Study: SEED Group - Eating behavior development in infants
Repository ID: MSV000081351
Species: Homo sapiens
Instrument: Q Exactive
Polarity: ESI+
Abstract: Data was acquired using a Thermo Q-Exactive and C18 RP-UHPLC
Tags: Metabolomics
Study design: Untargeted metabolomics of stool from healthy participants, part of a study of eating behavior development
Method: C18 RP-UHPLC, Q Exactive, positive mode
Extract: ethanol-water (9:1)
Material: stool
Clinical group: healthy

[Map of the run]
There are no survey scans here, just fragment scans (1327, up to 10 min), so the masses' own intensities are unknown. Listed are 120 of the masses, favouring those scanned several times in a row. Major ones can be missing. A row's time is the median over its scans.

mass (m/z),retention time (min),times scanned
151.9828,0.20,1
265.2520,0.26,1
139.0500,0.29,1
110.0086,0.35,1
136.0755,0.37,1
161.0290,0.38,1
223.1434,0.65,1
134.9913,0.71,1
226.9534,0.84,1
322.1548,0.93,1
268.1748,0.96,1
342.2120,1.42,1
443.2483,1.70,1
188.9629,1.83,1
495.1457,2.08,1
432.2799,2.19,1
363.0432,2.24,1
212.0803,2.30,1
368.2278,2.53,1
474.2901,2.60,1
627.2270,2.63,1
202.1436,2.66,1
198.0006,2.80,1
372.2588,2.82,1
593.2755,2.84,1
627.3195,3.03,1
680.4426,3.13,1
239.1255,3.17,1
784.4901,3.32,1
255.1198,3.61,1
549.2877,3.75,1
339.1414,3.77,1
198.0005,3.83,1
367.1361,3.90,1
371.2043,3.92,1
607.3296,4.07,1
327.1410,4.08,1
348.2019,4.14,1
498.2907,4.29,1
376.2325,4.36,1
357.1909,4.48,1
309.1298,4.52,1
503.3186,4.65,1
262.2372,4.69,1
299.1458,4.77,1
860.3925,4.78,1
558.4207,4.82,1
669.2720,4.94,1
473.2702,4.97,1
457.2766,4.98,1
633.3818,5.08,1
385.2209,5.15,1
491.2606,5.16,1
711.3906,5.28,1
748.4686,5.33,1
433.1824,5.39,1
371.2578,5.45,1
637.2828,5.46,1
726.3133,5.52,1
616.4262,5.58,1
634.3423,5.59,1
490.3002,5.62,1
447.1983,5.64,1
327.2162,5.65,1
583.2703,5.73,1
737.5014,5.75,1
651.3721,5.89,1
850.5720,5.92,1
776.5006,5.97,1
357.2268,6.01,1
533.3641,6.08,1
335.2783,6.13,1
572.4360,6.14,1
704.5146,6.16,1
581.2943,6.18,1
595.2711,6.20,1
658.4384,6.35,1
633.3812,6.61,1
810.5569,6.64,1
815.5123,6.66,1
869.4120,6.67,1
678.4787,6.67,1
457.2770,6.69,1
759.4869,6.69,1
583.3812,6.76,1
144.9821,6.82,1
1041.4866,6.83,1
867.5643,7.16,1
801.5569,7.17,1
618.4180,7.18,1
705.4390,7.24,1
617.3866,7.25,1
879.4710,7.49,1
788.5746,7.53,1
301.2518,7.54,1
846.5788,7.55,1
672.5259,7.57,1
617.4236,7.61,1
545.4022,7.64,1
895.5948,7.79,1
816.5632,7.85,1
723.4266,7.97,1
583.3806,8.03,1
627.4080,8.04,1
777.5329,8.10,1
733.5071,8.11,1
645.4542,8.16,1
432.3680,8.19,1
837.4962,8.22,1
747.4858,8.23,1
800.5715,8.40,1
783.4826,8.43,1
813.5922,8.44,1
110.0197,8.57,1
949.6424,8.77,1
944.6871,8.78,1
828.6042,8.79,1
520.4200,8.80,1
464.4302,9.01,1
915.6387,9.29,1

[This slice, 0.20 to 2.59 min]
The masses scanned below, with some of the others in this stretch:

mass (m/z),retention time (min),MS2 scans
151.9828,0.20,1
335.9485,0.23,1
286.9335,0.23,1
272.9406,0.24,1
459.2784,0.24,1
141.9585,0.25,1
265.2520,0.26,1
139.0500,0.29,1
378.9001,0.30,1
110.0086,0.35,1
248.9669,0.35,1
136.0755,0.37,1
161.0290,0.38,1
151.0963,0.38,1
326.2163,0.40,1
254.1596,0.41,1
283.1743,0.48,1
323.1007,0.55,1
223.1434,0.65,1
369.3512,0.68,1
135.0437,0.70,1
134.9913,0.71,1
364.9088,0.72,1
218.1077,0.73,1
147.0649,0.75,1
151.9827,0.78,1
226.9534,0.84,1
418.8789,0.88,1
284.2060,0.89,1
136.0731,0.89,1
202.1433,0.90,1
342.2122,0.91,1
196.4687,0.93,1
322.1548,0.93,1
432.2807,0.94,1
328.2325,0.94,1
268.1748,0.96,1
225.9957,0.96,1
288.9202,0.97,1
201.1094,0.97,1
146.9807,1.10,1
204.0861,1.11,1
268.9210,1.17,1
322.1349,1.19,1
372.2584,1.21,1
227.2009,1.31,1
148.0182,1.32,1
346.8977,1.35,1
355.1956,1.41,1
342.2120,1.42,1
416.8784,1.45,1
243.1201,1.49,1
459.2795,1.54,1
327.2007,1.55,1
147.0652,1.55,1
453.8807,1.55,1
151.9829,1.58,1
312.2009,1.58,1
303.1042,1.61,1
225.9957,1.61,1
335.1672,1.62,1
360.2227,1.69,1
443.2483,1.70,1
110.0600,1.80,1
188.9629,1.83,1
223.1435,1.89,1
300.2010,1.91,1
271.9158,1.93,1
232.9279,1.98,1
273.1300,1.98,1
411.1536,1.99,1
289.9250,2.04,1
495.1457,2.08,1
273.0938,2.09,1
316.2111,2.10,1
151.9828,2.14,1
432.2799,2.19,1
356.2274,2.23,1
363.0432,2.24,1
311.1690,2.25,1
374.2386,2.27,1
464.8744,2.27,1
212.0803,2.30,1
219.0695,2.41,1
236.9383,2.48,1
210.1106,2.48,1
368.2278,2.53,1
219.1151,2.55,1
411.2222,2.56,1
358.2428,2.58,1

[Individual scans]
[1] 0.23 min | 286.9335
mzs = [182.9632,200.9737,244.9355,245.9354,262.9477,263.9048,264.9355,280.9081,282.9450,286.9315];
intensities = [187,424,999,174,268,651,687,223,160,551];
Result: Reads as inorganic or metal-containing ion.

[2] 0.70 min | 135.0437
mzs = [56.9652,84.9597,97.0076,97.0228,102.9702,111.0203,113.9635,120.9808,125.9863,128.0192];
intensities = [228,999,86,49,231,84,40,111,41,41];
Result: Reads as calcium adduct ion (CaC2H11N2O2+).

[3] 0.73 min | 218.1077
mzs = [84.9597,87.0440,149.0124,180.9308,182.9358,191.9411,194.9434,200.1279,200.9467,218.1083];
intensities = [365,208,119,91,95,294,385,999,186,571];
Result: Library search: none. Formula: undetermined.

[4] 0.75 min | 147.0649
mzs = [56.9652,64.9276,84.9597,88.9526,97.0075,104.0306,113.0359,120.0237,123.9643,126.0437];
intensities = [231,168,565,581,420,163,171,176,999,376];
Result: Ion C6H11O4+, likely [M+H]+ of C6H10O4; structure open. Some main peaks are unassigned, so the spectrum may be mixed.

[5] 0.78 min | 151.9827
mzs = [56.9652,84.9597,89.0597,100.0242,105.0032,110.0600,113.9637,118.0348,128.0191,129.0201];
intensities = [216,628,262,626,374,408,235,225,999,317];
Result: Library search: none. Formula: undetermined.

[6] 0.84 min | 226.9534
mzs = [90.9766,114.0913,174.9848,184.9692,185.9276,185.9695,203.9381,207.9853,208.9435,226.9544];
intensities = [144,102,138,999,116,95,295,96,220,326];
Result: Reads as salt cluster ion.

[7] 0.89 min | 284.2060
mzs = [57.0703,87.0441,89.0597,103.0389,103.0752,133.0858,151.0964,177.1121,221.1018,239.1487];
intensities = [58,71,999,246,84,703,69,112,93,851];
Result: Tentatively 3,6,9,12,15-Pentaoxaheptadecan-1-ol, CCOCCOCCOCCOCCOCCO (C12H26O6, [M+NH4]+). Likely class: Organooxygen compounds.
Structure candidates for C12H26O6 [M+NH4]+, most likely first: 0.52 3,6,9,12,15-Pentaoxaheptadecan-1-ol, CCOCCOCCOCCOCCOCCO; 0.48 not listed
Peak formulas, by exact mass: 57.0703 C4H9+; 87.0441 C4H7O2+; 89.0597 C4H9O2+; 103.0389 C4H7O3+; 103.0752 C5H11O2+; 151.0964 C6H15O4+; 239.1487 C10H23O6+

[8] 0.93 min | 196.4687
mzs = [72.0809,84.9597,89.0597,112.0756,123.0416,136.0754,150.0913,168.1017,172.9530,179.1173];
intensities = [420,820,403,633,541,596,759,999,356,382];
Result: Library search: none. Formula: undetermined.

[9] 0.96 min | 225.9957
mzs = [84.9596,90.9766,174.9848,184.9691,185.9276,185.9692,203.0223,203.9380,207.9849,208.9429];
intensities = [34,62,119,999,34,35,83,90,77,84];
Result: Reads as inorganic or metal-containing ion.

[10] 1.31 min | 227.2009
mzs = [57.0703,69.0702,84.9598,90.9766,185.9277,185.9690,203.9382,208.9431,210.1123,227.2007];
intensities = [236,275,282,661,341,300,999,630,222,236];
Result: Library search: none. Formula: undetermined. Low-mass fragments fit 69.0702 C5H9+, 57.0703 C4H9+.

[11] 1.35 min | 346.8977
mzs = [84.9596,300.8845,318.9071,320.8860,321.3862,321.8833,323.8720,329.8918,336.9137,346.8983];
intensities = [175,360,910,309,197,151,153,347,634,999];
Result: Reads as inorganic or metal-containing ion.

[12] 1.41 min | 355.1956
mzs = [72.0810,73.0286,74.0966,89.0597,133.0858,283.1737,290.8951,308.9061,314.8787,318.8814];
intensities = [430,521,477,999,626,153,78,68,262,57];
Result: Ion C15H31O9+, likely [M+H]+ of C15H30O9; structure open. This scan alone may not settle the call.
Peak formulas, by exact mass: 73.0286 C3H5O2+; 89.0597 C4H9O2+; 283.1737 C12H27O7+

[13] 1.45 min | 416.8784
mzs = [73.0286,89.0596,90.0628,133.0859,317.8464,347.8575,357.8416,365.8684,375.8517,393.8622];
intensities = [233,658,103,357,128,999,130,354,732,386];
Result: Reads as inorganic or metal-containing ion.

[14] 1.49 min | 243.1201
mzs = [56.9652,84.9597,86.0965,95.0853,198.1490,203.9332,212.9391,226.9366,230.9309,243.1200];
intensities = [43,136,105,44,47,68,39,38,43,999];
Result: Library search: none. Formula: undetermined. Low-mass fragments fit 86.0965 C5H12N+.

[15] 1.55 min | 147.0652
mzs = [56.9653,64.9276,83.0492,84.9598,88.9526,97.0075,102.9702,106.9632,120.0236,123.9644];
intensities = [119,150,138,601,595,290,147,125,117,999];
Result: Ion C6H11O4+, likely [M+H]+ of C6H10O4; structure open. Some main peaks are unassigned, so the spectrum may be mixed.

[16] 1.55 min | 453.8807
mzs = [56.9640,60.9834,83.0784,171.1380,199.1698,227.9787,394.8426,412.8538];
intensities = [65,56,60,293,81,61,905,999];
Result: Reads as inorganic or metal-containing ion.

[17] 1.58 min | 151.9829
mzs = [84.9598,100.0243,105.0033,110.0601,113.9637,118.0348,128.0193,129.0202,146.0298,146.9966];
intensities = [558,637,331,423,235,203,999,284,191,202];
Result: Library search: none. Formula: undetermined.

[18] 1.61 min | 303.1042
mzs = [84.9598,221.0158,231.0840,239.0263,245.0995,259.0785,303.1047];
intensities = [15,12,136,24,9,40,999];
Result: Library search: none. Formula candidates: C17H19O3S+ 0.17.

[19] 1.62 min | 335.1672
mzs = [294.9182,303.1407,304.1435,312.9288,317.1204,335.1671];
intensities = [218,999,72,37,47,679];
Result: Ion C13H28NaO8+, likely [M+Na]+ of C13H28O8; structure open. Another ion of the same compound would help confirm this.
Peak formulas, by exact mass: 303.1407 C12H24NaO7+; 335.1671 C13H28NaO8+ precursor

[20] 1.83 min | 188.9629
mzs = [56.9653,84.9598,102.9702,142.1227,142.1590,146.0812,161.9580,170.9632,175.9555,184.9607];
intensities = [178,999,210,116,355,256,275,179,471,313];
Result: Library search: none. Formula: undetermined.

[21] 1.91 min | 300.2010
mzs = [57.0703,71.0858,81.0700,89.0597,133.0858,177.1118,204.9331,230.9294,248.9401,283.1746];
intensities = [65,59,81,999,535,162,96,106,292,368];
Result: Likely Hexaethylene glycol, OCCOCCOCCOCCOCCOCCO (C12H26O7, [M+NH4]+).
Structure candidates for C12H26O7 [M+NH4]+, most likely first: 0.83 Hexaethylene glycol, OCCOCCOCCOCCOCCOCCO; 0.17 not listed
Peak formulas, by exact mass: 57.0703 C4H9+; 71.0858 C5H11+; 81.0700 C6H9+; 89.0597 C4H9O2+ from *CCOCCO; 283.1746 C12H27O7+

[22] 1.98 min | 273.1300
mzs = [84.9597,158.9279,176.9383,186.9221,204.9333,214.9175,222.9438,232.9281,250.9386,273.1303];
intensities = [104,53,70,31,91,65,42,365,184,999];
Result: Reads as inorganic or metal-containing ion.

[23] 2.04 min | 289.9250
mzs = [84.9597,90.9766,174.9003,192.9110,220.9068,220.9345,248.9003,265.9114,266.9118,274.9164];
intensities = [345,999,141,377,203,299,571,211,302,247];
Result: Reads as inorganic or metal-containing ion.

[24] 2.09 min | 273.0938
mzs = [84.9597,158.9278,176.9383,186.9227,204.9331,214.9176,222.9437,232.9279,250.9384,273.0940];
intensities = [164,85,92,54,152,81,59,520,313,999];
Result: Reads as inorganic or metal-containing ion.

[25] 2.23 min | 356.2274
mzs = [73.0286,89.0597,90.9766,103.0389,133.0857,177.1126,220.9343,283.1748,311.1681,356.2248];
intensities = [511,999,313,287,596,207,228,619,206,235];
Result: Tentative composition C15H34NO8+. Another ion of the same compound would help confirm this.
Peak formulas, by exact mass: 73.0286 C3H5O2+; 89.0597 C4H9O2+; 103.0389 C4H7O3+; 177.1126 C8H17O4+; 283.1748 C12H27O7+; 356.2248 C15H34NO8+ precursor

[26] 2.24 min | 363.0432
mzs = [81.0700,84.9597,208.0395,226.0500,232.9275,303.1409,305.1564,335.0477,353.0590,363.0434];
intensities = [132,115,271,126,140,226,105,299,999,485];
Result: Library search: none. Formula: undetermined. Neutral losses: CO to 335.0477. Low-mass fragments fit 81.0700 C6H9+.

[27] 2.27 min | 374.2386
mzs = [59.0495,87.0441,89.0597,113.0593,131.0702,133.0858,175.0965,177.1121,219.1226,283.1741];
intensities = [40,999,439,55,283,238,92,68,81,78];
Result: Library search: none. Formula: undetermined. Low-mass fragments fit 131.0702 C6H11O3+, 89.0597 C4H9O2+, 87.0441 C4H7O2+.

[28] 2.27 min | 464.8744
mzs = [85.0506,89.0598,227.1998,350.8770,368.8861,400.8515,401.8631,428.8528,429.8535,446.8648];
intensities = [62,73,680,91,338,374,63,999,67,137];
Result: Reads as inorganic or metal-containing ion.

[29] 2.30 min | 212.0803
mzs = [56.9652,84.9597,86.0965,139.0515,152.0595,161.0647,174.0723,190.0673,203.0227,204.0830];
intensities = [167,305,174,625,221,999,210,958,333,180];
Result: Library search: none. Formula: undetermined. Neutral losses: C2H4O2 to 152.0595.

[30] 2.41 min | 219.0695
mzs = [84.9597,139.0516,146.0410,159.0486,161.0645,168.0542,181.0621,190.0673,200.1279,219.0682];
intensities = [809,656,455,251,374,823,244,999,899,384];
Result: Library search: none. Formula: undetermined. Neutral losses: C2H4O2 to 159.0486.

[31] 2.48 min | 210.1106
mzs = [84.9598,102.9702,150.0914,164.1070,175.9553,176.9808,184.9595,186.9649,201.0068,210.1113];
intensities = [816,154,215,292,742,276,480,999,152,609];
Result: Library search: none. Formula: undetermined. Low-mass fragments fit 164.1070 C10H14NO+, 150.0914 C9H12NO+.

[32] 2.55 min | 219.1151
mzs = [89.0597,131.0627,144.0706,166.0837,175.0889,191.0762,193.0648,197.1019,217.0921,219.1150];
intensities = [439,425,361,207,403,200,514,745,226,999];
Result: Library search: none. Formula: undetermined. Low-mass fragments fit 89.0597 C4H9O2+.

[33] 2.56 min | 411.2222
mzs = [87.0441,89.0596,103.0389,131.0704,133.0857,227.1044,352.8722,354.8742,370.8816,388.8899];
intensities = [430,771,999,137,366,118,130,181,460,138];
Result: Ion C18H35O10+, likely [M+H]+ of C18H34O10; structure open.
Structure candidates for C18H34O10 [M+H]+, most likely first: 0.15 O=C1COCCOCCOCCOCCOCCOCCOCCOCCO1 (in silico); 0.85 not listed
Peak formulas, by exact mass: 87.0441 C4H7O2+; 89.0596 C4H9O2+; 103.0389 C4H7O3+; 131.0704 C6H11O3+

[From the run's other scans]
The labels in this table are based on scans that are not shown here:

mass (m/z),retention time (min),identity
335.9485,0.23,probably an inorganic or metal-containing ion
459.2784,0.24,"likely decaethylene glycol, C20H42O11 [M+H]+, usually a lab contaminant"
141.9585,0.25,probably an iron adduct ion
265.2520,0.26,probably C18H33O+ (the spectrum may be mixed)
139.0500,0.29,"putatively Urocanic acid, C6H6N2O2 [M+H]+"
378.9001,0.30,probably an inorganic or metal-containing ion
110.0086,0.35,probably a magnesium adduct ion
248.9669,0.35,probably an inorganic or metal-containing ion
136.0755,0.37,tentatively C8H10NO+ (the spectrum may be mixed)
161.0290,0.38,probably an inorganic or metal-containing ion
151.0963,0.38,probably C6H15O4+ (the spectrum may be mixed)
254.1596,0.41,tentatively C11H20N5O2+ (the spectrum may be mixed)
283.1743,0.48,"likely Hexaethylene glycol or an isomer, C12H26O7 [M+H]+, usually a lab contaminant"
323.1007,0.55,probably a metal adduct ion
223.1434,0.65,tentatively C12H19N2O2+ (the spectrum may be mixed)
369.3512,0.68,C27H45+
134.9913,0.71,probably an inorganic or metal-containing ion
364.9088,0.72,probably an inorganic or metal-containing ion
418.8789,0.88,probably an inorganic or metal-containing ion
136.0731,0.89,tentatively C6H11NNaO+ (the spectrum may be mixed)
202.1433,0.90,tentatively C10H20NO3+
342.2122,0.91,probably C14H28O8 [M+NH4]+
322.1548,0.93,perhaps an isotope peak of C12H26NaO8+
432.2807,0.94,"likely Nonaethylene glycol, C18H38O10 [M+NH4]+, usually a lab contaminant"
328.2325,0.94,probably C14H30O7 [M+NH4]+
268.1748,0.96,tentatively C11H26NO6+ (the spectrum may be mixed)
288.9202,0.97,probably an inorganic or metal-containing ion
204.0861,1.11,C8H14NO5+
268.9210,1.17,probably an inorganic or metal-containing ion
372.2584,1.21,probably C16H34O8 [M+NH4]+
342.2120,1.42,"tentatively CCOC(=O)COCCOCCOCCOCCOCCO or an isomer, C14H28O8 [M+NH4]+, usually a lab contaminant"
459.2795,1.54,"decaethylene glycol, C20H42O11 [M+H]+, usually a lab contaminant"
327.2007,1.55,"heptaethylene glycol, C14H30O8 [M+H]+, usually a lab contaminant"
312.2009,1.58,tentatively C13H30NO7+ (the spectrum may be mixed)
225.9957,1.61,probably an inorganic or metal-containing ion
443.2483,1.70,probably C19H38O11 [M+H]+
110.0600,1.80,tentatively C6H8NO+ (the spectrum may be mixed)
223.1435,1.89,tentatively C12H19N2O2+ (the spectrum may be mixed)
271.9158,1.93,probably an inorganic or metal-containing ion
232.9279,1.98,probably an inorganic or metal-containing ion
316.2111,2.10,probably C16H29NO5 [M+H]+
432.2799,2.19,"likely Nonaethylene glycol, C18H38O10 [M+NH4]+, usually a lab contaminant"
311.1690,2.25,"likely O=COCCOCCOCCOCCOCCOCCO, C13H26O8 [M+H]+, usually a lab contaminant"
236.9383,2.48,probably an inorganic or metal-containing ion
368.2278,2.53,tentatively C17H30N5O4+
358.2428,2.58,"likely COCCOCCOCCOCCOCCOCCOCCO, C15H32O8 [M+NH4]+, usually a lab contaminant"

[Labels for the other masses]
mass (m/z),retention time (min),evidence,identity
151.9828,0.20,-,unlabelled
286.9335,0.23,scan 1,probably an inorganic or metal-containing ion
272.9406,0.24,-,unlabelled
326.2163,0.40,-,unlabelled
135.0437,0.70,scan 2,probably a calcium adduct ion
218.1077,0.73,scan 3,unlabelled
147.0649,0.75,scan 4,probably C6H10O4 [M+H]+ (the spectrum may be mixed)
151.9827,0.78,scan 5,unlabelled
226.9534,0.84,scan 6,probably a salt cluster ion
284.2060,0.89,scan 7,"tentatively 3,6,9,12,15-Pentaoxaheptadecan-1-ol, C12H26O6 [M+NH4]+, usually a lab contaminant"
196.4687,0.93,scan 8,unlabelled
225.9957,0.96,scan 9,probably an inorganic or metal-containing ion
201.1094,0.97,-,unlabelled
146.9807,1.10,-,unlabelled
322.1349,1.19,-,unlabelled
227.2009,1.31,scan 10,unlabelled
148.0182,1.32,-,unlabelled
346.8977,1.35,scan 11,probably an inorganic or metal-containing ion
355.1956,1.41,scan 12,probably C15H30O9 [M+H]+
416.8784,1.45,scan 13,probably an inorganic or metal-containing ion
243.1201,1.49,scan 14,unlabelled
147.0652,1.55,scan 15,probably C6H10O4 [M+H]+ (the spectrum may be mixed)
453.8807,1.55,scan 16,probably an inorganic or metal-containing ion
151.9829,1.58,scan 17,unlabelled
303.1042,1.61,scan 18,unlabelled
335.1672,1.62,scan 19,probably C13H28O8 [M+Na]+
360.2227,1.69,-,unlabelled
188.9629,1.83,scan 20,unlabelled
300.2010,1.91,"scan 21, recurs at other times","likely Hexaethylene glycol, C12H26O7 [M+NH4]+, usually a lab contaminant (perhaps background, or a peak's tail)"
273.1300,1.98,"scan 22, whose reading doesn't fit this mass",unlabelled
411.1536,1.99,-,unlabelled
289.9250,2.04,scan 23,probably an inorganic or metal-containing ion
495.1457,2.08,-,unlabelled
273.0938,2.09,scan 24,probably an inorganic or metal-containing ion
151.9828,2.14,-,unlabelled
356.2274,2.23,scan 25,tentatively C15H34NO8+
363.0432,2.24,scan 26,unlabelled
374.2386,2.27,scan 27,unlabelled
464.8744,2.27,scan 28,probably an inorganic or metal-containing ion
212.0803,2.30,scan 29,unlabelled
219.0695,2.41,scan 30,unlabelled
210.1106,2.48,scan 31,unlabelled
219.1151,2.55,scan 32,unlabelled
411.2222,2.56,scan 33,probably C18H34O10 [M+H]+